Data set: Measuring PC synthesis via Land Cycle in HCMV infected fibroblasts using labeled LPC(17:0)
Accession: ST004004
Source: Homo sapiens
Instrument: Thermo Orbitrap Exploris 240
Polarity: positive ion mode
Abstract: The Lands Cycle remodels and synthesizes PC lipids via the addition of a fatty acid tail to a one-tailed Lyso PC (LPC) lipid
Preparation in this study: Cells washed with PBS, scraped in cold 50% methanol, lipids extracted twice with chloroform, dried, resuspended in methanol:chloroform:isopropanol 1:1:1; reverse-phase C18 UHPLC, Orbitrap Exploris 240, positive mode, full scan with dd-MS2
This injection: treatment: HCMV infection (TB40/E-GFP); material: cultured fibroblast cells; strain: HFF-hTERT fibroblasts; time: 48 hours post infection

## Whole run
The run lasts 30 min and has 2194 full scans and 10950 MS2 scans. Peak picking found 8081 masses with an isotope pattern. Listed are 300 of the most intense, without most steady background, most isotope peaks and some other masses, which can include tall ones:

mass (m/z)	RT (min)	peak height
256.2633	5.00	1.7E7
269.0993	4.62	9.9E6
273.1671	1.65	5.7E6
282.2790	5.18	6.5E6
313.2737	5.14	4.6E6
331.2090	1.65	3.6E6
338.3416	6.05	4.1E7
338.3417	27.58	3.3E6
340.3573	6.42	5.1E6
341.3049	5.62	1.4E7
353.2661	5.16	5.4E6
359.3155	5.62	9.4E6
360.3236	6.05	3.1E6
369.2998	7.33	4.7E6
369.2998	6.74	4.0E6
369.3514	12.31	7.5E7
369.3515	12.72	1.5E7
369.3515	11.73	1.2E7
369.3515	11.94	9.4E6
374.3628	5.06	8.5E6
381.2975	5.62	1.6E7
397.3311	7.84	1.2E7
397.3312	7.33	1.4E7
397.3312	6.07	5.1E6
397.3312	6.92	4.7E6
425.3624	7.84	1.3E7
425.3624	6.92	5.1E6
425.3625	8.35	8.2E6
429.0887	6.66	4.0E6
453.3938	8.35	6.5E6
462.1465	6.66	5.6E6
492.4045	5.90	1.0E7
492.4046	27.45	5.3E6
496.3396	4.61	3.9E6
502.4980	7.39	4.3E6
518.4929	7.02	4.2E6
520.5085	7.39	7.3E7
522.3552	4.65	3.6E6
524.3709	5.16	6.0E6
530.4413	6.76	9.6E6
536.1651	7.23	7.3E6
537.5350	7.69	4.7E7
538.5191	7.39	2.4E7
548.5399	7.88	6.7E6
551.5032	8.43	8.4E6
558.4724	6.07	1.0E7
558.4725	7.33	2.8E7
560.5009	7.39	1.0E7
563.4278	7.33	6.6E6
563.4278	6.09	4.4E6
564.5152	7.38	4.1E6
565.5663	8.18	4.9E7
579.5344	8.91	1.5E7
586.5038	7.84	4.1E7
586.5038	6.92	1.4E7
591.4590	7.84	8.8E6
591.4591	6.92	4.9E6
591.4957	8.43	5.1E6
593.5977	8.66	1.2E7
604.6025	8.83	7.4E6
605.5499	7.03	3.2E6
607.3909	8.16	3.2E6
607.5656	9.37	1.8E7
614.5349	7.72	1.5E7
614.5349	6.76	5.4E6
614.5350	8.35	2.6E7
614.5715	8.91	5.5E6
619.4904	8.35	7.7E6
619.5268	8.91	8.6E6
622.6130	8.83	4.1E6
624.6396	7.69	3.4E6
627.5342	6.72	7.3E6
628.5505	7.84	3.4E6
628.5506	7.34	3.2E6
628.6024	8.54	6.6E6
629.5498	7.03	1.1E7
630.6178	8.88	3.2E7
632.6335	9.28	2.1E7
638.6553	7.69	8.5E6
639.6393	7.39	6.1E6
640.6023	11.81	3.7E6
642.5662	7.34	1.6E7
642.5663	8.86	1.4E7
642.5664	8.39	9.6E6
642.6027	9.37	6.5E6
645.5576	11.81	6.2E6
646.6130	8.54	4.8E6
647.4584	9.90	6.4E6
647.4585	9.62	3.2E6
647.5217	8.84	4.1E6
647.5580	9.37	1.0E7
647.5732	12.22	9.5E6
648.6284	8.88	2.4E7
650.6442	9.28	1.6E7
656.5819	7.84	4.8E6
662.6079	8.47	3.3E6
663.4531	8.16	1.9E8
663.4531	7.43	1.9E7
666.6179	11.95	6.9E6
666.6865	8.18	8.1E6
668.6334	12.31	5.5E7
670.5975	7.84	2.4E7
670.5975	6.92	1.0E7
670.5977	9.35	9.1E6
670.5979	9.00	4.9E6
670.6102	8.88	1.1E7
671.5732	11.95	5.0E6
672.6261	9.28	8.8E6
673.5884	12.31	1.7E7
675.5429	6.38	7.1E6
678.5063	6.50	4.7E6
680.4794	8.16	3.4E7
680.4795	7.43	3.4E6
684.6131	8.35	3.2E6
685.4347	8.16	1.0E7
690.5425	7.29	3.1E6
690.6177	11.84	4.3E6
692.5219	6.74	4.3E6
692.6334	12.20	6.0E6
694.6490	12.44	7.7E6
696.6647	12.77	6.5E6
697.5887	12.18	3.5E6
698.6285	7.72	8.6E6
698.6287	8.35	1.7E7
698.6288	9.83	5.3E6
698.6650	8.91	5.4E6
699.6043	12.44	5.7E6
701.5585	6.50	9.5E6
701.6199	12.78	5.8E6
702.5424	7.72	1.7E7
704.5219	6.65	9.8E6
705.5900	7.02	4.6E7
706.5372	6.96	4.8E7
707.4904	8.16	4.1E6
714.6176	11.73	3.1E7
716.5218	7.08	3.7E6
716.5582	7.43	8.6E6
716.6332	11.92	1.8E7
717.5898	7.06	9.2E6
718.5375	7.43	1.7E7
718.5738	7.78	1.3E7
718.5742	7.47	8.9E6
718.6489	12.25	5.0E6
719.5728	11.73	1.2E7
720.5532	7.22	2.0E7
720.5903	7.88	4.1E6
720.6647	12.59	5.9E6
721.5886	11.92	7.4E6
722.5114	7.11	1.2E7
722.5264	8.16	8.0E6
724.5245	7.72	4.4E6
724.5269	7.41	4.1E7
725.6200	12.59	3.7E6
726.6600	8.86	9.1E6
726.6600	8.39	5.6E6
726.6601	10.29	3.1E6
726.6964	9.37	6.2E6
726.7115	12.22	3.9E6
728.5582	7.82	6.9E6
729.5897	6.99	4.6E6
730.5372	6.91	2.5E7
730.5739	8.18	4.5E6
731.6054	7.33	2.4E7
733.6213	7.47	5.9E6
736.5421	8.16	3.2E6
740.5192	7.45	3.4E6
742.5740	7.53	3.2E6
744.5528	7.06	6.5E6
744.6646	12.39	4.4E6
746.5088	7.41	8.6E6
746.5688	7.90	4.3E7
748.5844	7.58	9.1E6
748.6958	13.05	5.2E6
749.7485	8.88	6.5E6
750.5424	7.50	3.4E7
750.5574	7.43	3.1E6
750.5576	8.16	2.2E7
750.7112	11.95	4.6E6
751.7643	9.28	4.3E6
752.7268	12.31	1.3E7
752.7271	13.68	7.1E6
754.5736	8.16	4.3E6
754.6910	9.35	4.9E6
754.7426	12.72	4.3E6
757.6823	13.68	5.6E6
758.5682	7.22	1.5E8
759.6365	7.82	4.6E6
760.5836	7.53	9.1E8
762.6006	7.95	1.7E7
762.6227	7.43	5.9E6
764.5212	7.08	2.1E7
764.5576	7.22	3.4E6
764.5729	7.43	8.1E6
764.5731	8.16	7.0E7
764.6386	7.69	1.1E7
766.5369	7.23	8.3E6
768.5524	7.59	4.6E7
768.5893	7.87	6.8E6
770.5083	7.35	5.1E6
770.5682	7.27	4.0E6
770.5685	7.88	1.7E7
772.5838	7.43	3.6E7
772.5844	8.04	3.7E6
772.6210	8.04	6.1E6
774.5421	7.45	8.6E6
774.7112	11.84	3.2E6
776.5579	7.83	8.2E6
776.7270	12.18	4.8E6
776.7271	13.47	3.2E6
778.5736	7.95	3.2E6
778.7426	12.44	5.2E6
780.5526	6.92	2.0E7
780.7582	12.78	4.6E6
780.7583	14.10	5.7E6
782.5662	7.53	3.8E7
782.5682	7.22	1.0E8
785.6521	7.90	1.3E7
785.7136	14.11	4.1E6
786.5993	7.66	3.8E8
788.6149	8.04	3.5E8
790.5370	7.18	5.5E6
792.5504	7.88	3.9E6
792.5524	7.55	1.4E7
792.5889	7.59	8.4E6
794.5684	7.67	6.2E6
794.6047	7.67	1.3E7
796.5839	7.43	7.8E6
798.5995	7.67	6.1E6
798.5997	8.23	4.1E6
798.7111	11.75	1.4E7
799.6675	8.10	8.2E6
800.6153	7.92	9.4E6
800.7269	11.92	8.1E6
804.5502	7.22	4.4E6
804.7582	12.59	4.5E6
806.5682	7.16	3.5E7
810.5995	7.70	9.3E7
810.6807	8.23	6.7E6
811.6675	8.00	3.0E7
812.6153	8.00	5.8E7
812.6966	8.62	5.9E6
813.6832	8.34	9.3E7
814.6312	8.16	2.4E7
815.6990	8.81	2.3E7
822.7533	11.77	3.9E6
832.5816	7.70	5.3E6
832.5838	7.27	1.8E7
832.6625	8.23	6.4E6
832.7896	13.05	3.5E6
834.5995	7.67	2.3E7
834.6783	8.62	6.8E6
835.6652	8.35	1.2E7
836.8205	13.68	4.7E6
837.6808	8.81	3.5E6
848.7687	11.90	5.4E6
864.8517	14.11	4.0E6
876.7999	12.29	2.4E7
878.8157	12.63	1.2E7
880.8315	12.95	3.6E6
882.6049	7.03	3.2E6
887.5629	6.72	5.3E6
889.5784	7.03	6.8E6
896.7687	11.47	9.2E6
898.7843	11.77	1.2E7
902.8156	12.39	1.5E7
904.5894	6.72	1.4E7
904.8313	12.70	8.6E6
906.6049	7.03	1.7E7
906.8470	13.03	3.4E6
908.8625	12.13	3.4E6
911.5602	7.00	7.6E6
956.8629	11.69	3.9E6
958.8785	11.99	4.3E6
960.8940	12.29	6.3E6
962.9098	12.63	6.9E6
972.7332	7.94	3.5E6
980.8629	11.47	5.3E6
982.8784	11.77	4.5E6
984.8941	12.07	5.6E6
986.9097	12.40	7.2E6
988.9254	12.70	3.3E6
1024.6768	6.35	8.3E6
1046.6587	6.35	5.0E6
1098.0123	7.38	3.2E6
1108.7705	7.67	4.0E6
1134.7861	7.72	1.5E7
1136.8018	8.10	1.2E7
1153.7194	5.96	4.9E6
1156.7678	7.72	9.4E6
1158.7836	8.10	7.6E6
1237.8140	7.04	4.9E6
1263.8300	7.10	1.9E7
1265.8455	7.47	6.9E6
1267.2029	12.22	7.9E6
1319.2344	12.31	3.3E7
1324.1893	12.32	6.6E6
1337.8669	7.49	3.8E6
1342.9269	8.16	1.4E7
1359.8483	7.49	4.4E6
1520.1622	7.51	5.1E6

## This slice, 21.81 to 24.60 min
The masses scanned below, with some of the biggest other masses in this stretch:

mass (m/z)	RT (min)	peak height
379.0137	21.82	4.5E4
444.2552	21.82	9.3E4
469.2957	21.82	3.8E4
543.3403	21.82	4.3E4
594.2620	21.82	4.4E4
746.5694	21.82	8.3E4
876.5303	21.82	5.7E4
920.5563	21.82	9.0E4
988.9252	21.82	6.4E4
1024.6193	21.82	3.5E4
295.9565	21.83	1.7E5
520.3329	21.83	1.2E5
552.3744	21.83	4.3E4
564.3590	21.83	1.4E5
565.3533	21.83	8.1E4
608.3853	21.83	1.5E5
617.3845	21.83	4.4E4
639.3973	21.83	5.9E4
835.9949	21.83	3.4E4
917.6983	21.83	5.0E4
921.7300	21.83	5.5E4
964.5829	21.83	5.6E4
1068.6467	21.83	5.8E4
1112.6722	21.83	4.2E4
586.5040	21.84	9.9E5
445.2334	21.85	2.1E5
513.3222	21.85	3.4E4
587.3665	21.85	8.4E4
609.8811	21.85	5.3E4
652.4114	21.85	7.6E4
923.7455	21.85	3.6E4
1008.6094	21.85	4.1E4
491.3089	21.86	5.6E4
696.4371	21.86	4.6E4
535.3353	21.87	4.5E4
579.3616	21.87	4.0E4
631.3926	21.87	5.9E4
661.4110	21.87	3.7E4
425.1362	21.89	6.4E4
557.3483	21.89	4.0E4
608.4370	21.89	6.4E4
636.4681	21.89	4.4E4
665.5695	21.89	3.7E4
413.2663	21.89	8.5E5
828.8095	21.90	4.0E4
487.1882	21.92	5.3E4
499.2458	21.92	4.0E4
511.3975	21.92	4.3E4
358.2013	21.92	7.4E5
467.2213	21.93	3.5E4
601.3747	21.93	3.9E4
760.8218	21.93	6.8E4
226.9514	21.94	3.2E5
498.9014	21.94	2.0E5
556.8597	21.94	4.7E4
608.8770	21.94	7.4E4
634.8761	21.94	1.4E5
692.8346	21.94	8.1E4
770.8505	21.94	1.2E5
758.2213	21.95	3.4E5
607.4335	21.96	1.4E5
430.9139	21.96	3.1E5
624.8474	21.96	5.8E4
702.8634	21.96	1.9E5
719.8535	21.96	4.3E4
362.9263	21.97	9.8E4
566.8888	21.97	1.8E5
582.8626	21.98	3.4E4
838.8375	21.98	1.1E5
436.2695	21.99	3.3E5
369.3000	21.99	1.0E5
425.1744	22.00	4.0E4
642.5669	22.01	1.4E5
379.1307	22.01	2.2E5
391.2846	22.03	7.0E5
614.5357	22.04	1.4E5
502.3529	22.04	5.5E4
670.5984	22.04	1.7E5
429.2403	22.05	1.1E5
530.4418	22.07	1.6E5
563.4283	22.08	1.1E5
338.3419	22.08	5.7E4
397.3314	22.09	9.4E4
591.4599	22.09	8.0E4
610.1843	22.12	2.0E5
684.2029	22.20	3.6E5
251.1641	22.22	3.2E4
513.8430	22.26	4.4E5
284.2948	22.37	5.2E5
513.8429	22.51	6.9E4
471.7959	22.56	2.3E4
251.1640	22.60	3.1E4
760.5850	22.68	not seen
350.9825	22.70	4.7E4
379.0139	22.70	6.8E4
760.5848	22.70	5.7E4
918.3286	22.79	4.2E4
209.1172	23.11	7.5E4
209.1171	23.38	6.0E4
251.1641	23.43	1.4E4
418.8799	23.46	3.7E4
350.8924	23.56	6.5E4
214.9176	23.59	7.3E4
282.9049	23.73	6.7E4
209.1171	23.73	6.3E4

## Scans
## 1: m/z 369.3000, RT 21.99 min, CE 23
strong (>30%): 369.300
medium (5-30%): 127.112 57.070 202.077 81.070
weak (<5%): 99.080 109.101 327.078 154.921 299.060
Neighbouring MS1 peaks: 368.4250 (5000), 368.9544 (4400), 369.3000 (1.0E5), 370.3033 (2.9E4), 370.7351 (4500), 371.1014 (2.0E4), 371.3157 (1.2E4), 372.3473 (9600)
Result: Best ion formula, uncertain: C22H41O4+.
Peaks:
  369.300 = C22H41O4+ (precursor)
  127.112 = C8H15O+
  109.101 = C8H13+
  99.080 = C6H11O+
  81.070 = C6H9+
  57.070 = C4H9+

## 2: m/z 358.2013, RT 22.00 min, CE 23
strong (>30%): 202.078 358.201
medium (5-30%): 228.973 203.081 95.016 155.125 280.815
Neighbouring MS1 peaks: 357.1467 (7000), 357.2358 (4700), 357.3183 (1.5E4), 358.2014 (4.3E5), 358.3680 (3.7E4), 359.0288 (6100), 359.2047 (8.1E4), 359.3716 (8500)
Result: Best ion formula, uncertain: C21H28NO4+. This scan alone may not settle the call.

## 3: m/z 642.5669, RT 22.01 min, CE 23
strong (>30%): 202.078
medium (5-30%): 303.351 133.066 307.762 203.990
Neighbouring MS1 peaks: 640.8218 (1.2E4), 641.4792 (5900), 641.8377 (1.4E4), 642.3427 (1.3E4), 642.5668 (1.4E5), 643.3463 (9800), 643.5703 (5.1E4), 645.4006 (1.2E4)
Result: Best ion formula, uncertain: C38H76NO6+. This scan alone may not settle the call.

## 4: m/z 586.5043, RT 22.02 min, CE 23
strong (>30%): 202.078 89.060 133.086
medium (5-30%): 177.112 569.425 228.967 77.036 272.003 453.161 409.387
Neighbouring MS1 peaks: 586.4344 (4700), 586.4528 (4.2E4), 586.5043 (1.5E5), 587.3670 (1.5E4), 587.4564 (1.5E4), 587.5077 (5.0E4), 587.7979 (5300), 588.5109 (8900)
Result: Ion formula C34H68NO6+; adduct and structure open. This scan alone may not settle the call.

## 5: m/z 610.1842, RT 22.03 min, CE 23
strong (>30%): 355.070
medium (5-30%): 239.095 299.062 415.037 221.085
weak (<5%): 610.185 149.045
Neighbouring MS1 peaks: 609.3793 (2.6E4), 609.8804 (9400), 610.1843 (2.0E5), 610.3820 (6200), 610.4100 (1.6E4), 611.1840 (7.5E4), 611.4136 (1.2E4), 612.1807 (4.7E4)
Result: Likely siloxane background ion. Estimated probability 0.95.

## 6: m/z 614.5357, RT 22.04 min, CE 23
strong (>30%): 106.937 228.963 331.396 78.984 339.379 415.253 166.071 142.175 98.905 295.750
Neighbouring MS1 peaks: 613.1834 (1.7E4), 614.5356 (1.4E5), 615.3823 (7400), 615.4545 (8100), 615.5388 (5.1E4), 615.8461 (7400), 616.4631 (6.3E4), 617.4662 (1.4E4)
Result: Ion formula C36H72NO6+; adduct and structure open. This scan alone may not settle the call. Some main peaks are unassigned, so the spectrum may be mixed.

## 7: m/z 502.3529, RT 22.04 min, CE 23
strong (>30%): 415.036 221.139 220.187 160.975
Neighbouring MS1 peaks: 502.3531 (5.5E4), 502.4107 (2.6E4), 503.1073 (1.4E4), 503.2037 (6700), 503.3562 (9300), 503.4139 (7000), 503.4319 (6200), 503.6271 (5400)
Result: Likely siloxane background ion. This scan alone may not settle the call. Estimated probability 0.93.

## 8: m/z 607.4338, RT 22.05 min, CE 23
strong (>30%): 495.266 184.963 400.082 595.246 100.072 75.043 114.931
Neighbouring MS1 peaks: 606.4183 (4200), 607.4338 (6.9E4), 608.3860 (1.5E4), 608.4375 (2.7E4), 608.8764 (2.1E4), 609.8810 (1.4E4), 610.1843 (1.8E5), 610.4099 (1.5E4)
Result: Ion formula C34H64KO6+; adduct and structure open. Another ion of the same compound would help confirm this. Some main peaks are unassigned, so the spectrum may be mixed.

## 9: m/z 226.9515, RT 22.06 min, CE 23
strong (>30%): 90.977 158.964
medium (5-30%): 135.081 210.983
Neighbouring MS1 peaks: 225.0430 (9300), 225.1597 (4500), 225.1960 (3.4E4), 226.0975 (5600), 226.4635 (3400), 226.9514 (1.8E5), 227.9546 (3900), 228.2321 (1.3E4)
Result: Likely salt cluster ion. Estimated probability 0.65.

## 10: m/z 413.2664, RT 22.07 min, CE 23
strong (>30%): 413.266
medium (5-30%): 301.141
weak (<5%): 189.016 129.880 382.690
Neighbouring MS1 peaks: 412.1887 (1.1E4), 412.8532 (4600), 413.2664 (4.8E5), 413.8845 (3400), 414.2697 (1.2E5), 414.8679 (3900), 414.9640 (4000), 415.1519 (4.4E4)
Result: [M+Na]+ of C24H38O4; a weak lead is Diisooctyl phthalate, CC(C)CCCCCOC(=O)c1ccccc1C(=O)OCCCCCC(C)C or something close to it. Estimated probability 0.62. Likely class: Benzene and substituted derivatives.
Peaks:
  413.266 = C24H38NaO4+ (precursor)
  301.141 = C16H22NaO4+
  189.016 = C8H6NaO4+

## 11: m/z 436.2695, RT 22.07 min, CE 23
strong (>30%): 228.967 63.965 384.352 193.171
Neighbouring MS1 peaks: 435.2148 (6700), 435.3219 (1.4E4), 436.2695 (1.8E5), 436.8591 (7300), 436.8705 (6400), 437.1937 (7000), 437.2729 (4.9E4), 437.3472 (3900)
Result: Best ion formula, uncertain: C24H38NO6+. Another ion of the same compound would help confirm this. Some main peaks are unassigned, so the spectrum may be mixed.

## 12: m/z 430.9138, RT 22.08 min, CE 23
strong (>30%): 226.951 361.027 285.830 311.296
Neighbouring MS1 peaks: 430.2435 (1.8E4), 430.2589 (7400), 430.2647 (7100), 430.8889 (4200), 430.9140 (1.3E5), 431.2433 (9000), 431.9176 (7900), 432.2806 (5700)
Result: Likely salt cluster ion. This scan alone may not settle the call. Estimated probability 0.81.

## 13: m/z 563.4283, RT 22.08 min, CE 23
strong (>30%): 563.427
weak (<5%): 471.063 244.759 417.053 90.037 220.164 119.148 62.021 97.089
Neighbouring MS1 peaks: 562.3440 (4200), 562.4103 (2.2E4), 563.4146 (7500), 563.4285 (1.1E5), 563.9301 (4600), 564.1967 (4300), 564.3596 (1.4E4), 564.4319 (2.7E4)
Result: Best ion formula, uncertain: C32H60NaO6+. Another ion of the same compound would help confirm this.

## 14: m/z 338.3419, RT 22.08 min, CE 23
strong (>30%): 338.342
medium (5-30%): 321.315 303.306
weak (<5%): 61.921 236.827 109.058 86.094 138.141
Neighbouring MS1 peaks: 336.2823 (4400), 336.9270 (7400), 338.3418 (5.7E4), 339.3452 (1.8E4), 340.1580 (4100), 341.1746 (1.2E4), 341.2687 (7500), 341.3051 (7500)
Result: Best ion formula, uncertain: C22H44NO+.

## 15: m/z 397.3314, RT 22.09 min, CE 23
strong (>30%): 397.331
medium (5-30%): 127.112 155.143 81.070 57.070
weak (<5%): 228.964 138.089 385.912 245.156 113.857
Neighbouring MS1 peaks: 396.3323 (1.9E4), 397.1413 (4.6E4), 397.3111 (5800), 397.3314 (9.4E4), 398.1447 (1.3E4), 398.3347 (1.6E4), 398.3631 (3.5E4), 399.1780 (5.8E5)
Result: Best ion formula, uncertain: C24H45O4+.
Peaks:
  397.331 = C24H45O4+ (precursor)
  155.143 = C10H19O+
  127.112 = C8H15O+
  81.070 = C6H9+
  57.070 = C4H9+

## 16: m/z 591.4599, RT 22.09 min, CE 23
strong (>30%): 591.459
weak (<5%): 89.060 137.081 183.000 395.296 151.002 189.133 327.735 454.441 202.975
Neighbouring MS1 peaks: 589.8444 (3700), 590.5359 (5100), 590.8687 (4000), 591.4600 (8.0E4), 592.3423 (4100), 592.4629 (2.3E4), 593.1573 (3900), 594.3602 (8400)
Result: Ion formula C34H64NaO6+; adduct and structure open. Another ion of the same compound would help confirm this.

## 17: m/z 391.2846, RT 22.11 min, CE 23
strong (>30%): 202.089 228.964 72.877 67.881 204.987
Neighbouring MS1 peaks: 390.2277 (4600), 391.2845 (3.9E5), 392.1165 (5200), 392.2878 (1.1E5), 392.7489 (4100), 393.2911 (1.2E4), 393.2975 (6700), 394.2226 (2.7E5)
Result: Best ion formula, uncertain: C24H39O4+. Another ion of the same compound would help confirm this. Some main peaks are unassigned, so the spectrum may be mixed.

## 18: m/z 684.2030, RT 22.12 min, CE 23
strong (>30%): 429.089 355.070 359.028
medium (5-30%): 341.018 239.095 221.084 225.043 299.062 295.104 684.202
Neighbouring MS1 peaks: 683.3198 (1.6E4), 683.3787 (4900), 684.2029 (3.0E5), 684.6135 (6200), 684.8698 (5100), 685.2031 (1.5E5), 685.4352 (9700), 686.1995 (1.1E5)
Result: Likely siloxane background ion. Estimated probability 0.95.

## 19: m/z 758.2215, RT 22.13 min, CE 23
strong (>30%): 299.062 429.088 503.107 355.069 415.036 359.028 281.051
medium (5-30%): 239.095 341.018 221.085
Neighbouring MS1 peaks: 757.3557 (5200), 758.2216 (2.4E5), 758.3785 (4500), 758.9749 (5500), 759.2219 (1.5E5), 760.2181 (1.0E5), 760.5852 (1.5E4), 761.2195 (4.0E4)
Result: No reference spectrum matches. Formula: undetermined.

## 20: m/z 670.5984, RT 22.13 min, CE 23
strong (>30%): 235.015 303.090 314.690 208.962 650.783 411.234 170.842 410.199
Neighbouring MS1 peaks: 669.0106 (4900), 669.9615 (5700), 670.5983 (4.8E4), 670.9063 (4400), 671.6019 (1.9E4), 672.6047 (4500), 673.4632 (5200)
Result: Best ion formula, uncertain: C40H80NO6+. This scan alone may not settle the call. Some main peaks are unassigned, so the spectrum may be mixed.

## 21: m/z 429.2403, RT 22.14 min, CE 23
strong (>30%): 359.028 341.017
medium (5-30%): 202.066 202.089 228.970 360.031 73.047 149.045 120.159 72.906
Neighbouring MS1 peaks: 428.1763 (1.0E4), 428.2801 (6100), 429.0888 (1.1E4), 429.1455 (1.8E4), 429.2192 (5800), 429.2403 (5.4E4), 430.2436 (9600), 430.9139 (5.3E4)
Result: Likely siloxane background ion. Estimated probability 0.95.

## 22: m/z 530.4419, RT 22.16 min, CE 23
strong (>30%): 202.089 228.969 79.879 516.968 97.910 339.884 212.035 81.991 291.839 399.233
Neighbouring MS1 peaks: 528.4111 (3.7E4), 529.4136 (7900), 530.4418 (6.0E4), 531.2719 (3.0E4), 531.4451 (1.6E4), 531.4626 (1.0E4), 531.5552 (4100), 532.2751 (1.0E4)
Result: Best ion formula, uncertain: C30H60NO6+. This scan alone may not settle the call. Some main peaks are unassigned, so the spectrum may be mixed.

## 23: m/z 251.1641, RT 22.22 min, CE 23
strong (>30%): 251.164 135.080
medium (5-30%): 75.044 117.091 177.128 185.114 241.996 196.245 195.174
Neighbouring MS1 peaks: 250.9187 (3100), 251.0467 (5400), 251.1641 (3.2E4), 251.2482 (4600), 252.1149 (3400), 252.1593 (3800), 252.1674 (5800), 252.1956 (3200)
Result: Ion formula C15H23O3+; adduct and structure open. Estimated probability 1.00.
Peaks:
  251.164 = C15H23O3+ (precursor)
  195.174 = C13H23O+ (loss of C2O2)
  177.128 = C12H17O+ (loss of C3H6O2)
  135.080 = C9H11O+
  117.091 = C6H13O2+
  75.044 = C3H7O2+

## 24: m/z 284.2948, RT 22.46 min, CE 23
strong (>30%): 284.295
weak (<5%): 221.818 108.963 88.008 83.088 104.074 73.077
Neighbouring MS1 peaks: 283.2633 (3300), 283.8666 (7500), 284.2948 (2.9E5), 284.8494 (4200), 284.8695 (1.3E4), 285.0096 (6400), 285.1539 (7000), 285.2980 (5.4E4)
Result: Best ion formula, uncertain: C18H38NO+.

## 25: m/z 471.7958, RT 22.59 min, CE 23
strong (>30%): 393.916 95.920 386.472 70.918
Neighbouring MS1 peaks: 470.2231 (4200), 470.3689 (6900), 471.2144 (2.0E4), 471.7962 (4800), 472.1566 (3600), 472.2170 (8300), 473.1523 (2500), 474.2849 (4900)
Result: Likely inorganic or metal-containing ion. Estimated probability 0.65. The spectrum may be mixed.

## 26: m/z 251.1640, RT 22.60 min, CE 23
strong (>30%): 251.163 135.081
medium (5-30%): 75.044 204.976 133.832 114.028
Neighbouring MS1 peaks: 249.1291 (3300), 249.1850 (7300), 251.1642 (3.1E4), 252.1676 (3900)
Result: Ion formula C15H23O3+; adduct and structure open. Estimated probability 0.93.
Peaks:
  251.163 = C15H23O3+ (precursor)
  135.081 = C9H11O+
  75.044 = C3H7O2+

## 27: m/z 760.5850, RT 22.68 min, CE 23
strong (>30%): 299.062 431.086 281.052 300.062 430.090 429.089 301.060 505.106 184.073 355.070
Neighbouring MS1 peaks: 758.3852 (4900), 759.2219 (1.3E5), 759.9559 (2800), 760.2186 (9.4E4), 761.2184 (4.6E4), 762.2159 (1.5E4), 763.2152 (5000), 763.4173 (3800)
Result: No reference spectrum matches. Formula: undetermined.

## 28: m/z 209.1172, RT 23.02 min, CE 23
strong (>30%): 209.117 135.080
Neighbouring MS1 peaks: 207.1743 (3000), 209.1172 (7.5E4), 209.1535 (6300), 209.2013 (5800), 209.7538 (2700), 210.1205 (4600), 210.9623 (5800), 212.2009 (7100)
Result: Ion formula C12H17O3+; adduct and structure open. Estimated probability 0.93.
Ranked candidates for C12H16O3 [M+H]+:
  11% ethyl 2-(4-methoxyphenyl)propanoate, CCOC(=O)C(C)c1ccc(OC)cc1
  89% something else
Peaks:
  209.117 = C12H17O3+ (precursor)
  135.080 = C9H11O+ (loss of C3H6O2)

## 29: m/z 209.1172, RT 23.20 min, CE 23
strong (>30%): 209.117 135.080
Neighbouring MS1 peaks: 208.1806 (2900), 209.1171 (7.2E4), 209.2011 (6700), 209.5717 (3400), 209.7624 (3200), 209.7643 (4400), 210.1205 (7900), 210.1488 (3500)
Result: Ion formula C12H17O3+; adduct and structure open. Estimated probability 0.97.
Peaks:
  209.117 = C12H17O3+ (precursor)
  135.080 = C9H11O+ (loss of C3H6O2)

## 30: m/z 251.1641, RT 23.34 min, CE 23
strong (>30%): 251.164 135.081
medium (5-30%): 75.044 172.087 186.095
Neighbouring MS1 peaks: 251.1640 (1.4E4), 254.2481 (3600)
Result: Ion formula C15H23O3+; adduct and structure open. Estimated probability 0.91.
Peaks:
  251.164 = C15H23O3+ (precursor)
  135.081 = C9H11O+
  75.044 = C3H7O2+

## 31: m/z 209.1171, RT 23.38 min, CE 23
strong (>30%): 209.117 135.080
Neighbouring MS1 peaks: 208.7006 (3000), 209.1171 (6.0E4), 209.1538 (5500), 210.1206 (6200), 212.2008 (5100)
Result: Ion formula C12H17O3+; adduct and structure open. Estimated probability 0.98.
Peaks:
  209.117 = C12H17O3+ (precursor)
  135.080 = C9H11O+ (loss of C3H6O2)

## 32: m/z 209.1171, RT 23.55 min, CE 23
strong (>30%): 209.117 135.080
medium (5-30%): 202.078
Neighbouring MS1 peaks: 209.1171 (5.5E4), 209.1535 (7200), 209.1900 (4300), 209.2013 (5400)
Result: Ion formula C12H17O3+; adduct and structure open. Estimated probability 0.94.
Ranked candidates for C12H16O3 [M+H]+:
  10% ethyl 2-(4-methoxyphenyl)propanoate, CCOC(=O)C(C)c1ccc(OC)cc1
  90% something else
Peaks:
  209.117 = C12H17O3+ (precursor)
  135.080 = C9H11O+ (loss of C3H6O2)

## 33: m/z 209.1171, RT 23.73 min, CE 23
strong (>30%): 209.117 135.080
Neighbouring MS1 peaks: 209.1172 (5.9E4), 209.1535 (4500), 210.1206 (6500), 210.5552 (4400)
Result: Ion formula C12H17O3+; adduct and structure open. Estimated probability 0.98.
Peaks:
  209.117 = C12H17O3+ (precursor)
  135.080 = C9H11O+ (loss of C3H6O2)

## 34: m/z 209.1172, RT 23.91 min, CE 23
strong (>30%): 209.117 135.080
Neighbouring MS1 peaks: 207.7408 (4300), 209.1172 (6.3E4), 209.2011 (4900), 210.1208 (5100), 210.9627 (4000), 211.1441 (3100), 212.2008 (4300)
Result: Ion formula C12H17O3+; adduct and structure open. Estimated probability 0.98.
Peaks:
  209.117 = C12H17O3+ (precursor)
  135.080 = C9H11O+ (loss of C3H6O2)

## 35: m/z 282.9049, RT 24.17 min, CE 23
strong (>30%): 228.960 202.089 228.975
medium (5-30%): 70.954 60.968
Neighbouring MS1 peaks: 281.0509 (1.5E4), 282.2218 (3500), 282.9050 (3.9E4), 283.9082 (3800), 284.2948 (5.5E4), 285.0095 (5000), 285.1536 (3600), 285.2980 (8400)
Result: Likely inorganic or metal-containing ion. Estimated probability 0.65.

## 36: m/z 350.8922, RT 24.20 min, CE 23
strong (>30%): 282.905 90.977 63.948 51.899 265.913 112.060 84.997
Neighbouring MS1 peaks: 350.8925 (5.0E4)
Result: Likely inorganic or metal-containing ion. Estimated probability 0.65.

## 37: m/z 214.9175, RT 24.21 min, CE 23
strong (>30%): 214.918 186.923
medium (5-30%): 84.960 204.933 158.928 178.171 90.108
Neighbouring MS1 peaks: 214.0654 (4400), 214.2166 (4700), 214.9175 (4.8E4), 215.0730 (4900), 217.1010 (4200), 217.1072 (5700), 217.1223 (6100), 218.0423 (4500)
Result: Likely inorganic or metal-containing ion. Estimated probability 0.80.

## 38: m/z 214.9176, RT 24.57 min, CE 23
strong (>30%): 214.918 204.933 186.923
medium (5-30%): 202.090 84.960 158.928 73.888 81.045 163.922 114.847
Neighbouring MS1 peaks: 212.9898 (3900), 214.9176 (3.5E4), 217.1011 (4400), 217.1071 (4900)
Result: Likely inorganic or metal-containing ion. Estimated probability 0.80.

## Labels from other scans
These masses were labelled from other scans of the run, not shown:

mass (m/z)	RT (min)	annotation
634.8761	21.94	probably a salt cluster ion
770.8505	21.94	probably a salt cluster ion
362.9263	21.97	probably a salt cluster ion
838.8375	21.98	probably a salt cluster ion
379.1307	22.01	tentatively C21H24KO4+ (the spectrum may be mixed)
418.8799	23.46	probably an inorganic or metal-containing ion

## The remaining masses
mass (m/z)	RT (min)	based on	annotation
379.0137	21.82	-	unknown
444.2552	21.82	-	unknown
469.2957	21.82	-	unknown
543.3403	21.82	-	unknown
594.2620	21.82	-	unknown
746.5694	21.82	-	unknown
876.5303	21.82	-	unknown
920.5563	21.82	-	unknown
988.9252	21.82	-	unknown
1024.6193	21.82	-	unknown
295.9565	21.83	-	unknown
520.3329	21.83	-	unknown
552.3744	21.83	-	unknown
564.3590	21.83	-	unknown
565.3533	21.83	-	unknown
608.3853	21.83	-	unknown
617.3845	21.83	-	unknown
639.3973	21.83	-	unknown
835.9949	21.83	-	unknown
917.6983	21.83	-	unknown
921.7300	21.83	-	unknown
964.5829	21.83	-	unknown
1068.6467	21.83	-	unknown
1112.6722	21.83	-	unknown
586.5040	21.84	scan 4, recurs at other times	probably C34H68NO6+ (perhaps background, or a peak's tail)
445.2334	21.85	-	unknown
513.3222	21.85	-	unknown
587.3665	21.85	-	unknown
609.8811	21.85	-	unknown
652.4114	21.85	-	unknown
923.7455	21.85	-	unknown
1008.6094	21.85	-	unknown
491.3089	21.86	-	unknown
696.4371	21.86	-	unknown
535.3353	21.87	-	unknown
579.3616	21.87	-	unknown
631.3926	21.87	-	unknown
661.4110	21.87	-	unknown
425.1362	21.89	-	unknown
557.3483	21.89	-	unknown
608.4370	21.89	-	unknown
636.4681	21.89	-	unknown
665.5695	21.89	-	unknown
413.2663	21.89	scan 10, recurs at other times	tentatively Diisooctyl phthalate or an isomer, C24H38O4 [M+Na]+, usually a lab contaminant (perhaps background, or a peak's tail)
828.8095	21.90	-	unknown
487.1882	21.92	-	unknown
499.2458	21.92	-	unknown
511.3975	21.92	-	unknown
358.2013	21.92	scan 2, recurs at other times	tentatively C21H28NO4+ (perhaps background, or a peak's tail)
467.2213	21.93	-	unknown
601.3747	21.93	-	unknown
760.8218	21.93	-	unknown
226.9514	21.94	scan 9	probably a salt cluster ion
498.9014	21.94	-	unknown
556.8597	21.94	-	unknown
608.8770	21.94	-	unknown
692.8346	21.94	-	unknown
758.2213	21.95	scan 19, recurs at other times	unknown (perhaps background, or a peak's tail)
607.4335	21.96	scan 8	probably C34H64KO6+ (the spectrum may be mixed)
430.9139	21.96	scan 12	probably a salt cluster ion
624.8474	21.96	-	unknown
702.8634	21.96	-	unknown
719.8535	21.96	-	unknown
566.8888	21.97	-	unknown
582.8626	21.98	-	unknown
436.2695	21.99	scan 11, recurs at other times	tentatively C24H38NO6+ (the spectrum may be mixed) (perhaps background, or a peak's tail)
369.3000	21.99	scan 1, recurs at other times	tentatively C22H41O4+ (perhaps background, or a peak's tail)
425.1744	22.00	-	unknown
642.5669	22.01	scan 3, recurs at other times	tentatively C38H76NO6+ (perhaps background, or a peak's tail)
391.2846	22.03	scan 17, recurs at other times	tentatively C24H39O4+ (the spectrum may be mixed) (perhaps background, or a peak's tail)
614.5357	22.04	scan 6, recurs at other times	probably C36H72NO6+ (the spectrum may be mixed) (perhaps background, or a peak's tail)
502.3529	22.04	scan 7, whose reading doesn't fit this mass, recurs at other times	unknown (perhaps background, or a peak's tail)
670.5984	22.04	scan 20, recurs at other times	tentatively C40H80NO6+ (the spectrum may be mixed) (perhaps background, or a peak's tail)
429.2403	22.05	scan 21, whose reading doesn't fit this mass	unknown
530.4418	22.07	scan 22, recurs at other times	tentatively C30H60NO6+ (the spectrum may be mixed) (perhaps background, or a peak's tail)
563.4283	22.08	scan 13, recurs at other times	tentatively C32H60NaO6+ (perhaps background, or a peak's tail)
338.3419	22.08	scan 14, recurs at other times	tentatively C22H44NO+ (perhaps background, or a peak's tail)
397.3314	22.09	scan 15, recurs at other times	tentatively C24H45O4+ (perhaps background, or a peak's tail)
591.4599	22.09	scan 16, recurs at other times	probably C34H64NaO6+ (perhaps background, or a peak's tail)
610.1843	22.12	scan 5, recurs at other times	probably a siloxane background ion (perhaps background, or a peak's tail)
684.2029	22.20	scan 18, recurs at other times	probably a siloxane background ion (perhaps background, or a peak's tail)
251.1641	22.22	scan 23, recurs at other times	C15H23O3+ (perhaps background, or a peak's tail)
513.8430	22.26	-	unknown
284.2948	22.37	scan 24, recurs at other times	tentatively C18H38NO+ (perhaps background, or a peak's tail)
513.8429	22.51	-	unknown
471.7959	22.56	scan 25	probably an inorganic or metal-containing ion
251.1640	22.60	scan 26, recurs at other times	C15H23O3+ (perhaps background, or a peak's tail)
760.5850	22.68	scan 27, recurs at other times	unknown (perhaps background, or a peak's tail)
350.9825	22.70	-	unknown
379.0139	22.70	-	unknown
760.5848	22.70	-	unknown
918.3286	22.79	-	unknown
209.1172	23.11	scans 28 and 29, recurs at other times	C12H17O3+ (perhaps background, or a peak's tail)
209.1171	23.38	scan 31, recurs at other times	C12H17O3+ (perhaps background, or a peak's tail)
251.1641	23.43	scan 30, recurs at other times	C15H23O3+ (perhaps background, or a peak's tail)
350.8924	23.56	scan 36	probably an inorganic or metal-containing ion
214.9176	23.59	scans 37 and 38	probably an inorganic or metal-containing ion
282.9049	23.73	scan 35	probably an inorganic or metal-containing ion
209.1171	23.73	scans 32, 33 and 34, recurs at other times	C12H17O3+ (perhaps background, or a peak's tail)